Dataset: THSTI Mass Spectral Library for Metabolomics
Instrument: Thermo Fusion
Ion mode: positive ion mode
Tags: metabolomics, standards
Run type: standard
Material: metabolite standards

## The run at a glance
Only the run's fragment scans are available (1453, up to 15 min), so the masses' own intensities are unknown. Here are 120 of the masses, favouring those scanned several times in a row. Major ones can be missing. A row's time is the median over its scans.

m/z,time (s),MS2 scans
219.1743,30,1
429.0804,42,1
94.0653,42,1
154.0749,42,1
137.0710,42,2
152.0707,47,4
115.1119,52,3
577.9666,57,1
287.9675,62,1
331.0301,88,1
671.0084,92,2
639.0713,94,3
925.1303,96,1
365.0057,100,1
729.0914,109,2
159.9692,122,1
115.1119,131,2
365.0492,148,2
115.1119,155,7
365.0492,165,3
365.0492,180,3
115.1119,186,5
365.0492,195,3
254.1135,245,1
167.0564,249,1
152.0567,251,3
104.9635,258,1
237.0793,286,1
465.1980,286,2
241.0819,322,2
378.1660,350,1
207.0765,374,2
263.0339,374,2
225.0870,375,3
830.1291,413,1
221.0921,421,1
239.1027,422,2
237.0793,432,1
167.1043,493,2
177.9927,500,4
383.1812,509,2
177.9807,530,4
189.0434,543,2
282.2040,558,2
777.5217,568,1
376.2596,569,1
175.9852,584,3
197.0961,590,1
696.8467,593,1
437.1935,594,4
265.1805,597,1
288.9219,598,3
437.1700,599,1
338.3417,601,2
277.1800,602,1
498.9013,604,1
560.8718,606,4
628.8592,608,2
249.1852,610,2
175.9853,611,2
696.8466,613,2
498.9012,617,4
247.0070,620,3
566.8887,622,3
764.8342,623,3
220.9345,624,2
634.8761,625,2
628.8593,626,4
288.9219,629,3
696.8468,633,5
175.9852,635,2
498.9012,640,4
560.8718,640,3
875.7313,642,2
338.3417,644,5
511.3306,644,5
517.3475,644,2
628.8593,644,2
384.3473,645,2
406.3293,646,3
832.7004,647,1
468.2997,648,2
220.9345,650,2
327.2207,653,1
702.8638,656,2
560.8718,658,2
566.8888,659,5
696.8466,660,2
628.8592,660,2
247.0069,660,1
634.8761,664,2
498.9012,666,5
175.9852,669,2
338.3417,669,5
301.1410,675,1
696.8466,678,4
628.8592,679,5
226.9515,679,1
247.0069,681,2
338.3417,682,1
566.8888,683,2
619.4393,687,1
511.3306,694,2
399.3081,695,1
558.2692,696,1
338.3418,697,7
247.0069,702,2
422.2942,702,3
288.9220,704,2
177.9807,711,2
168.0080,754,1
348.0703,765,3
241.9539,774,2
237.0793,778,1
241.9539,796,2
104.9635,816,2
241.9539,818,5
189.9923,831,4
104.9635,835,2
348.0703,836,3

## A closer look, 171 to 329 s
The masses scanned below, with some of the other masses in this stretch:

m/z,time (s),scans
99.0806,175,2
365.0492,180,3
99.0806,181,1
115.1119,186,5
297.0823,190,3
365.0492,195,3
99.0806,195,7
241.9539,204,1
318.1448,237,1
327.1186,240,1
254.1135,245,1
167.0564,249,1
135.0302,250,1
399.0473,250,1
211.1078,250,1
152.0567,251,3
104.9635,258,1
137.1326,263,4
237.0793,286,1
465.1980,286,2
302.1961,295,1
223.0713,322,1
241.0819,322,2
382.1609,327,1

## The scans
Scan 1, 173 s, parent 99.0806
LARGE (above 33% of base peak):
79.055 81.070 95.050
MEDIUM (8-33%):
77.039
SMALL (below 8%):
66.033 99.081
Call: C6H11O+; most likely C6H10O as [M+H]+. No structure assigned.

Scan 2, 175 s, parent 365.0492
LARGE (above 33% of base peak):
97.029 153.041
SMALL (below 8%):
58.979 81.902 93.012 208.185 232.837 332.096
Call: Tentatively Xanthosine 5'-monophosphate, O=c1[nH]c(=O)c2ncn(C3OC(COP(=O)(O)O)C(O)C3O)c2[nH]1 (C10H13N4O9P, [M+H]+). Likely class: Purine nucleotides.
Fragment ions:
153.041: C5H5N4O2+
97.029: C5H5O2+
Structure candidates for C10H13N4O9P [M+H]+, most likely first:
0.61 Xanthosine 5'-monophosphate, O=c1[nH]c(=O)c2ncn(C3OC(COP(=O)(O)O)C(O)C3O)c2[nH]1
0.08 O=c1[nH]c(=O)c2ncn(C3OC(CO)C(O)C3OP(=O)(O)O)c2[nH]1
0.04 O=c1[nH]c(=O)c2ncn(C3OC(CO)C(OP(=O)(O)O)C3O)c2[nH]1
0.04 O=c1c2ncn(C3OC(COP(=O)(O)O)C(O)C3O)c2ncn1O
0.04 O=c1[nH]c(=O)c2ncn(C3OC(C(O)P(=O)(O)O)C(O)C3O)c2[nH]1
0.19 other

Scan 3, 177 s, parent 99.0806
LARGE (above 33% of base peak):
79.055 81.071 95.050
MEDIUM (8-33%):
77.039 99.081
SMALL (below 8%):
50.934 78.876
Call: C6H11O+; most likely C6H10O as [M+H]+. No structure assigned.

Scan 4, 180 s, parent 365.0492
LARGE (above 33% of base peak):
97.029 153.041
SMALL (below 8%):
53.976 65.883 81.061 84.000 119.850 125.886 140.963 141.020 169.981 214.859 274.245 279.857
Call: Xanthosine 5'-monophosphate, O=c1[nH]c(=O)c2ncn(C3OC(COP(=O)(O)O)C(O)C3O)c2[nH]1 or a close isomer (C10H13N4O9P, [M+H]+). Likely class: Purine nucleotides.
Fragment ions:
153.041: C5H5N4O2+
97.029: C5H5O2+
Structure candidates, most likely first:
0.43 Xanthosine 5'-monophosphate, O=c1[nH]c(=O)c2ncn(C3OC(COP(=O)(O)O)C(O)C3O)c2[nH]1 as [M+H]+
0.06 O=c1[nH]c(=O)c2ncn(C3OC(CO)C(O)C3OP(=O)(O)O)c2[nH]1 as [M+H]+
0.04 O=c1[nH]c(=O)c2ncn(C3OC(CO[P+](O)(O)O)C(O)C3O)c2[nH]1 as [M]+
0.47 other

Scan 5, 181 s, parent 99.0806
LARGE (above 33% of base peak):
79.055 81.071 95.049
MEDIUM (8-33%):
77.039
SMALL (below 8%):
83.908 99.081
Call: C6H11O+; most likely C6H10O as [M+H]+. No structure assigned.

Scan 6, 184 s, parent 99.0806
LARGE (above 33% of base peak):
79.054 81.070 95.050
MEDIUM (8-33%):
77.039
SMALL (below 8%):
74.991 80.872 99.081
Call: C6H11O+; most likely C6H10O as [M+H]+. No structure assigned.

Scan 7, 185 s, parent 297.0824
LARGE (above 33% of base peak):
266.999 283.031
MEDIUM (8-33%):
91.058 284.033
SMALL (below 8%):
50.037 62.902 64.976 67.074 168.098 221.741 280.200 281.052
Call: Likely metal adduct ion.

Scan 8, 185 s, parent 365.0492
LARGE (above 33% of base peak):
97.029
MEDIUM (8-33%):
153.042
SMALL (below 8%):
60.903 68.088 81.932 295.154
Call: Tentatively Xanthosine 5'-monophosphate, O=c1[nH]c(=O)c2ncn(C3OC(COP(=O)(O)O)C(O)C3O)c2[nH]1 (C10H13N4O9P, [M+H]+). Likely class: Purine nucleotides.
Fragment ions:
153.042: C3H10N2O3P+
97.029: C5H5O2+
Structure candidates for C10H13N4O9P [M+H]+, most likely first:
0.65 Xanthosine 5'-monophosphate, O=c1[nH]c(=O)c2ncn(C3OC(COP(=O)(O)O)C(O)C3O)c2[nH]1
0.04 O=c1[nH]c(=O)c2ncn(C3OC(C(O)P(=O)(O)O)C(O)C3O)c2[nH]1
0.04 O=c1c2ncn(C3OC(COP(=O)(O)O)C(O)C3O)c2ncn1O
0.04 O=c1[nH]c(=O)c2cnn(C3OC(COP(=O)(O)O)C(O)C3O)c2[nH]1
0.03 O=c1[nH]c(=O)c2ncn(C3OC(CO)C(O)C3OP(=O)(O)O)c2[nH]1
0.20 other

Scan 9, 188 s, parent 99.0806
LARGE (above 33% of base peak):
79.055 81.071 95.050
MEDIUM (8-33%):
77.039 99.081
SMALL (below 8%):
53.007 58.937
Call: C6H11O+; most likely C6H10O as [M+H]+. No structure assigned.

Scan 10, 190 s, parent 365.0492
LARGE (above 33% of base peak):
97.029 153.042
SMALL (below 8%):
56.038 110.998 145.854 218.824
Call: Tentatively Xanthosine 5'-monophosphate, O=c1[nH]c(=O)c2ncn(C3OC(COP(=O)(O)O)C(O)C3O)c2[nH]1 (C10H13N4O9P, [M+H]+). Likely class: Purine nucleotides.
Fragment ions:
97.029: C5H5O2+
Structure candidates for C10H13N4O9P [M+H]+, most likely first:
0.61 Xanthosine 5'-monophosphate, O=c1[nH]c(=O)c2ncn(C3OC(COP(=O)(O)O)C(O)C3O)c2[nH]1
0.06 O=c1[nH]c(=O)c2ncn(C3OC(CO)C(O)C3OP(=O)(O)O)c2[nH]1
0.05 O=c1[nH]c(=O)c2ncn(C3OC(CO)C(OP(=O)(O)O)C3O)c2[nH]1
0.04 O=c1[nH]c(=O)c2ncn(C3OC(C(O)P(=O)(O)O)C(O)C3O)c2[nH]1
0.03 Nc1nc2c(ncn2C2OC(COP(=O)(O)O)C(O)C2O)c(=O)o1
0.21 other

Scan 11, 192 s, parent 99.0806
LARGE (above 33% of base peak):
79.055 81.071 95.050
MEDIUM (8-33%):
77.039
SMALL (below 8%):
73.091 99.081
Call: C6H11O+; most likely C6H10O as [M+H]+. No structure assigned.

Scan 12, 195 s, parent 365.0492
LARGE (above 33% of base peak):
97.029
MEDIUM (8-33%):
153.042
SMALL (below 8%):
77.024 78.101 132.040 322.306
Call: Tentatively Xanthosine 5'-monophosphate, O=c1[nH]c(=O)c2ncn(C3OC(COP(=O)(O)O)C(O)C3O)c2[nH]1 (C10H13N4O9P, [M+H]+). Likely class: Purine nucleotides.
Fragment ions:
132.040: C3H6N3O3+
97.029: C5H5O2+
77.024: C2H5O3+
Structure candidates for C10H13N4O9P [M+H]+, most likely first:
0.61 Xanthosine 5'-monophosphate, O=c1[nH]c(=O)c2ncn(C3OC(COP(=O)(O)O)C(O)C3O)c2[nH]1
0.05 O=c1c2ncn(C3OC(COP(=O)(O)O)C(O)C3O)c2ncn1O
0.04 O=c1[nH]c(=O)c2ncn(C3OC(C(O)P(=O)(O)O)C(O)C3O)c2[nH]1
0.04 O=c1[nH]c(=O)c2ncn(C3OC(CO)C(O)C3OP(=O)(O)O)c2[nH]1
0.04 O=c1[nH]c(=O)c2ncn(C3OC(CO)C(OP(=O)(O)O)C3O)c2[nH]1
0.22 other

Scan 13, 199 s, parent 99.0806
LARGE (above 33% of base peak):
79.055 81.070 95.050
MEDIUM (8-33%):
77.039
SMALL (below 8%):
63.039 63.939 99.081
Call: C6H11O+; most likely C6H10O as [M+H]+. No structure assigned.

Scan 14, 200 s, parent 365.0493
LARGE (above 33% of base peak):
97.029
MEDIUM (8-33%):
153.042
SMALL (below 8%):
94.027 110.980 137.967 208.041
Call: Tentatively Xanthosine 5'-monophosphate, O=c1[nH]c(=O)c2ncn(C3OC(COP(=O)(O)O)C(O)C3O)c2[nH]1 (C10H13N4O9P, [M+H]+). Likely class: Purine nucleotides.
Fragment ions:
97.029: C5H5O2+
Structure candidates for C10H13N4O9P [M+H]+, most likely first:
0.61 Xanthosine 5'-monophosphate, O=c1[nH]c(=O)c2ncn(C3OC(COP(=O)(O)O)C(O)C3O)c2[nH]1
0.05 O=c1[nH]c(=O)c2ncn(C3OC(C(O)P(=O)(O)O)C(O)C3O)c2[nH]1
0.05 O=c1c2ncn(C3OC(COP(=O)(O)O)C(O)C3O)c2ncn1O
0.04 O=c1[nH]c(=O)c2ncn(C3OC(CO)C(O)C3OP(=O)(O)O)c2[nH]1
0.04 O=c1[nH]c(=O)c2ncn(C3OC(CO)C(OP(=O)(O)O)C3O)c2[nH]1
0.21 other

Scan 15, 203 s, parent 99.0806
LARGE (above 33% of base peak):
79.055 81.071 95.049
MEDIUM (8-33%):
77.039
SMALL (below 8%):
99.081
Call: C6H11O+; most likely C6H10O as [M+H]+. No structure assigned.

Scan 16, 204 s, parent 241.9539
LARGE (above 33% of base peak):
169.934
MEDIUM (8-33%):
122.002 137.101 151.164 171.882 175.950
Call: Likely inorganic or metal-containing ion.

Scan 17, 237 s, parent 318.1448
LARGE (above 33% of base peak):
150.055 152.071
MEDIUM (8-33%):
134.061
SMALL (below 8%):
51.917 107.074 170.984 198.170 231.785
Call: Tentative composition C16H20N3O4+.
Fragment ions:
152.071: C8H10NO2+
150.055: C8H8NO2+
134.061: C8H8NO+
Structure candidates for C16H16N2O4 [M+NH4]+, most likely first:
0.11 COc1cccc(C=NN=Cc2cccc(OC)c2O)c1O
0.89 other

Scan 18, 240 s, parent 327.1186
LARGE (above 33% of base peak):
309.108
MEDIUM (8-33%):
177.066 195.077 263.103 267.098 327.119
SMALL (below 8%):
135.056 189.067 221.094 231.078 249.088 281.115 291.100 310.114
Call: C14H19N2O7+; most likely C14H18N2O7 as [M+H]+. No structure assigned.
Fragment ions:
327.119: precursor
309.108: C14H17N2O6+ loss of H2O
267.098: C12H15N2O5+ loss of C2H4O2
263.103: C13H15N2O4+ loss of CH2O2 + H2O
249.088: C12H13N2O4+ loss of C2H6O3
195.077: C9H11N2O3+
177.066: C9H9N2O2+
Structure candidates for C14H18N2O7 [M+H]+, most likely first:
0.20 O=C(O)CCCC(=O)NC(CO)C(O)c1ccc([N+](=O)[O-])cc1
0.14 Humilixanthin, O=C(O)C1=CC(=CC=NC(CCCO)C(=O)O)CC(C(=O)O)N1
0.66 other

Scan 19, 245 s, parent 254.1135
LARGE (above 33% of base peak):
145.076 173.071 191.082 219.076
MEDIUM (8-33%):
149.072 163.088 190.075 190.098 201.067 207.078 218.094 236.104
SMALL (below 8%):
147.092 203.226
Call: C11H16N3O4+; most likely C11H15N3O4 as [M+H]+. No structure assigned.
Fragment ions:
236.104: C11H14N3O3+ loss of H2O
219.076: C11H11N2O3+ loss of H2O + NH3
207.078: C10H11N2O3+ loss of CH5NO
201.067: C11H9N2O2+ loss of 2 H2O + NH3
191.082: C10H11N2O2+ loss of CH5NO2
190.098: C10H12N3O+ loss of CH2O2 + H2O
190.075: C10H10N2O2+•
173.071: C10H9N2O+
163.088: C9H11N2O+ loss of C2H5NO3
149.072: C8H9N2O+
147.092: C9H11N2+
145.076: C9H9N2+

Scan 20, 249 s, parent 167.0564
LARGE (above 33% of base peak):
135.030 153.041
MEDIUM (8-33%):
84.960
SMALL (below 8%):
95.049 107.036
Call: C6H7N4O2+; most likely C6H6N4O2 as [M+H]+. No structure assigned.
Fragment ions:
153.041: C5H5N4O2+ loss of CH2
135.030: C5H3N4O+ loss of CH4O
107.036: C4H3N4+ loss of C2H4O2
Structure candidates for C6H6N4O2 [M+H]+, most likely first:
0.15 methyl 2-amino-4-cyano-1H-imidazole-5-carboxylate, COC(=O)c1[nH]c(N)nc1C#N
0.03 methyl 6H-imidazo[1,2-b][1,2,4]triazole-5-carboxylate, COC(=O)C1=Nc2ncnn2C1
0.82 other

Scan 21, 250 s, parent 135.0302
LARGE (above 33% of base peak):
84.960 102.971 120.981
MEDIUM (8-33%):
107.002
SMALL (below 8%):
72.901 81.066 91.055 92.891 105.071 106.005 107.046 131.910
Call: Ion formula C5H3N4O+; adduct and structure open. Possibly formed in the source. Much of the strong signal is not assigned to this ion.

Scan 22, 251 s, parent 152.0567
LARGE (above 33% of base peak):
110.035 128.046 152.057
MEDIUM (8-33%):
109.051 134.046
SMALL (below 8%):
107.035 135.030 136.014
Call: Ion formula C5H6N5O+; adduct and structure open. Likely class: Imidazopyrimidines.
Fragment ions:
152.057: precursor
135.030: C5H3N4O+ loss of NH3
134.046: C5H4N5+ loss of H2O
110.035: C4H4N3O+ loss of CH2N2
109.051: C4H5N4+ loss of HNCO
107.035: C4H3N4+ loss of CH3NO

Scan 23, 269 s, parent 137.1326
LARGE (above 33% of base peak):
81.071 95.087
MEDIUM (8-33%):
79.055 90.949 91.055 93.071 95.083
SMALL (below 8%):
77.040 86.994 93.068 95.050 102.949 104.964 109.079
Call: Ion formula C10H17+; adduct and structure open.
Fragment ions:
95.087: C7H11+ loss of C3H6
93.071: C7H9+ loss of C3H8
81.071: C6H9+ loss of C4H8
79.055: C6H7+ loss of C4H10

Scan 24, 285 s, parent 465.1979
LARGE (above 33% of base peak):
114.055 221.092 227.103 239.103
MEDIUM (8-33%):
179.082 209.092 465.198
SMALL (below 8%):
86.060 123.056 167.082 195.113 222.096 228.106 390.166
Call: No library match. Tentative formulas, best first: C21H29N4O8+ 0.44. By mass alone: 114.055 C5H8NO2+.

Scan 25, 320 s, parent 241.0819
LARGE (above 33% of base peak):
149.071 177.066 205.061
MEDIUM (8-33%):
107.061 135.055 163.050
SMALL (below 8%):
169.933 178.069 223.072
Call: C10H13N2O5+; most likely C10H12N2O5 as [M+H]+. No structure assigned.
Fragment ions:
205.061: C10H9N2O3+ loss of 2 H2O
177.066: C9H9N2O2+ loss of CH2O2 + H2O
163.050: C8H7N2O2+ loss of C2H6O3
149.071: C8H9N2O+ loss of C2H4O4
135.055: C7H7N2O+
107.061: C6H7N2+

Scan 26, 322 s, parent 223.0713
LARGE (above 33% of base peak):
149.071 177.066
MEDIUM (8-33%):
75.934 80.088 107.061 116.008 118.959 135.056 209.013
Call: Appears at about the same time as scan 25, and the two masses fit one molecule, C10H12N2O5, as [M+H]+ there and [M+H-H2O]+ here. So this ion is probably C10H11N2O4+.
Fragment ions:
177.066: C9H9N2O2+ loss of CH2O2
149.071: C8H9N2O+ loss of C2H2O3
135.056: C7H7N2O+ loss of C3H4O3
107.061: C6H7N2+

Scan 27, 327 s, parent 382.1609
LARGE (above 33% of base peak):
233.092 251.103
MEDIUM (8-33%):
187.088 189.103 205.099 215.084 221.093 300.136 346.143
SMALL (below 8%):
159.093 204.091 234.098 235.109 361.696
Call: Tentative composition C17H24N3O7+.
Fragment ions:
251.103: C12H15N2O4+
233.092: C12H13N2O3+
221.093: C11H13N2O3+
189.103: C11H13N2O+
159.093: C10H11N2+

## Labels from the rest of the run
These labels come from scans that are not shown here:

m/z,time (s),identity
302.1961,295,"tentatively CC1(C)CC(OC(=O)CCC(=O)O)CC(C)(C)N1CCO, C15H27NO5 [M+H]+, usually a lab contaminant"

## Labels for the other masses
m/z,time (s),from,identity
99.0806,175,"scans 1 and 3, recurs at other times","probably C6H10O [M+H]+ (perhaps background, or a peak's tail)"
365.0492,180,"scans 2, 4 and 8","Xanthosine 5'-monophosphate or an isomer, C10H13N4O9P [M+H]+"
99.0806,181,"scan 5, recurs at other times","probably C6H10O [M+H]+ (perhaps background, or a peak's tail)"
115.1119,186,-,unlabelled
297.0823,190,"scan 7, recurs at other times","probably a metal adduct ion (perhaps background, or a peak's tail)"
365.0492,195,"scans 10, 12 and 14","tentatively Xanthosine 5'-monophosphate, C10H13N4O9P [M+H]+"
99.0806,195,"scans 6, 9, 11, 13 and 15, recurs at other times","probably C6H10O [M+H]+ (perhaps background, or a peak's tail)"
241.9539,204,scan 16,probably an inorganic or metal-containing ion
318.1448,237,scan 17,tentatively C16H20N3O4+
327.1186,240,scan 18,probably C14H18N2O7 [M+H]+
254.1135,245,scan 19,probably C11H15N3O4 [M+H]+
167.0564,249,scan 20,probably C6H6N4O2 [M+H]+
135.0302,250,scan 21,probably C5H3N4O+ (the spectrum may be mixed)
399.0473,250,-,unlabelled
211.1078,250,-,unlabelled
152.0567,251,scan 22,C5H6N5O+
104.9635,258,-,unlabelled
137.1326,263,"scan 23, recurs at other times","C10H17+ (perhaps background, or a peak's tail)"
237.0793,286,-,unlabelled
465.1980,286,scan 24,unlabelled
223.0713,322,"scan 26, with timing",probably [M+H-H2O]+ of the molecule that gives 241.0819 (C10H12N2O5)
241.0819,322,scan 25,probably C10H12N2O5 [M+H]+
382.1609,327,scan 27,tentatively C17H24N3O7+

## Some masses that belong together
- At 322 s, 2 masses probably come from one molecule, C10H12N2O5: 241.0819 [M+H]+ and 223.0713 [M+H-H2O]+.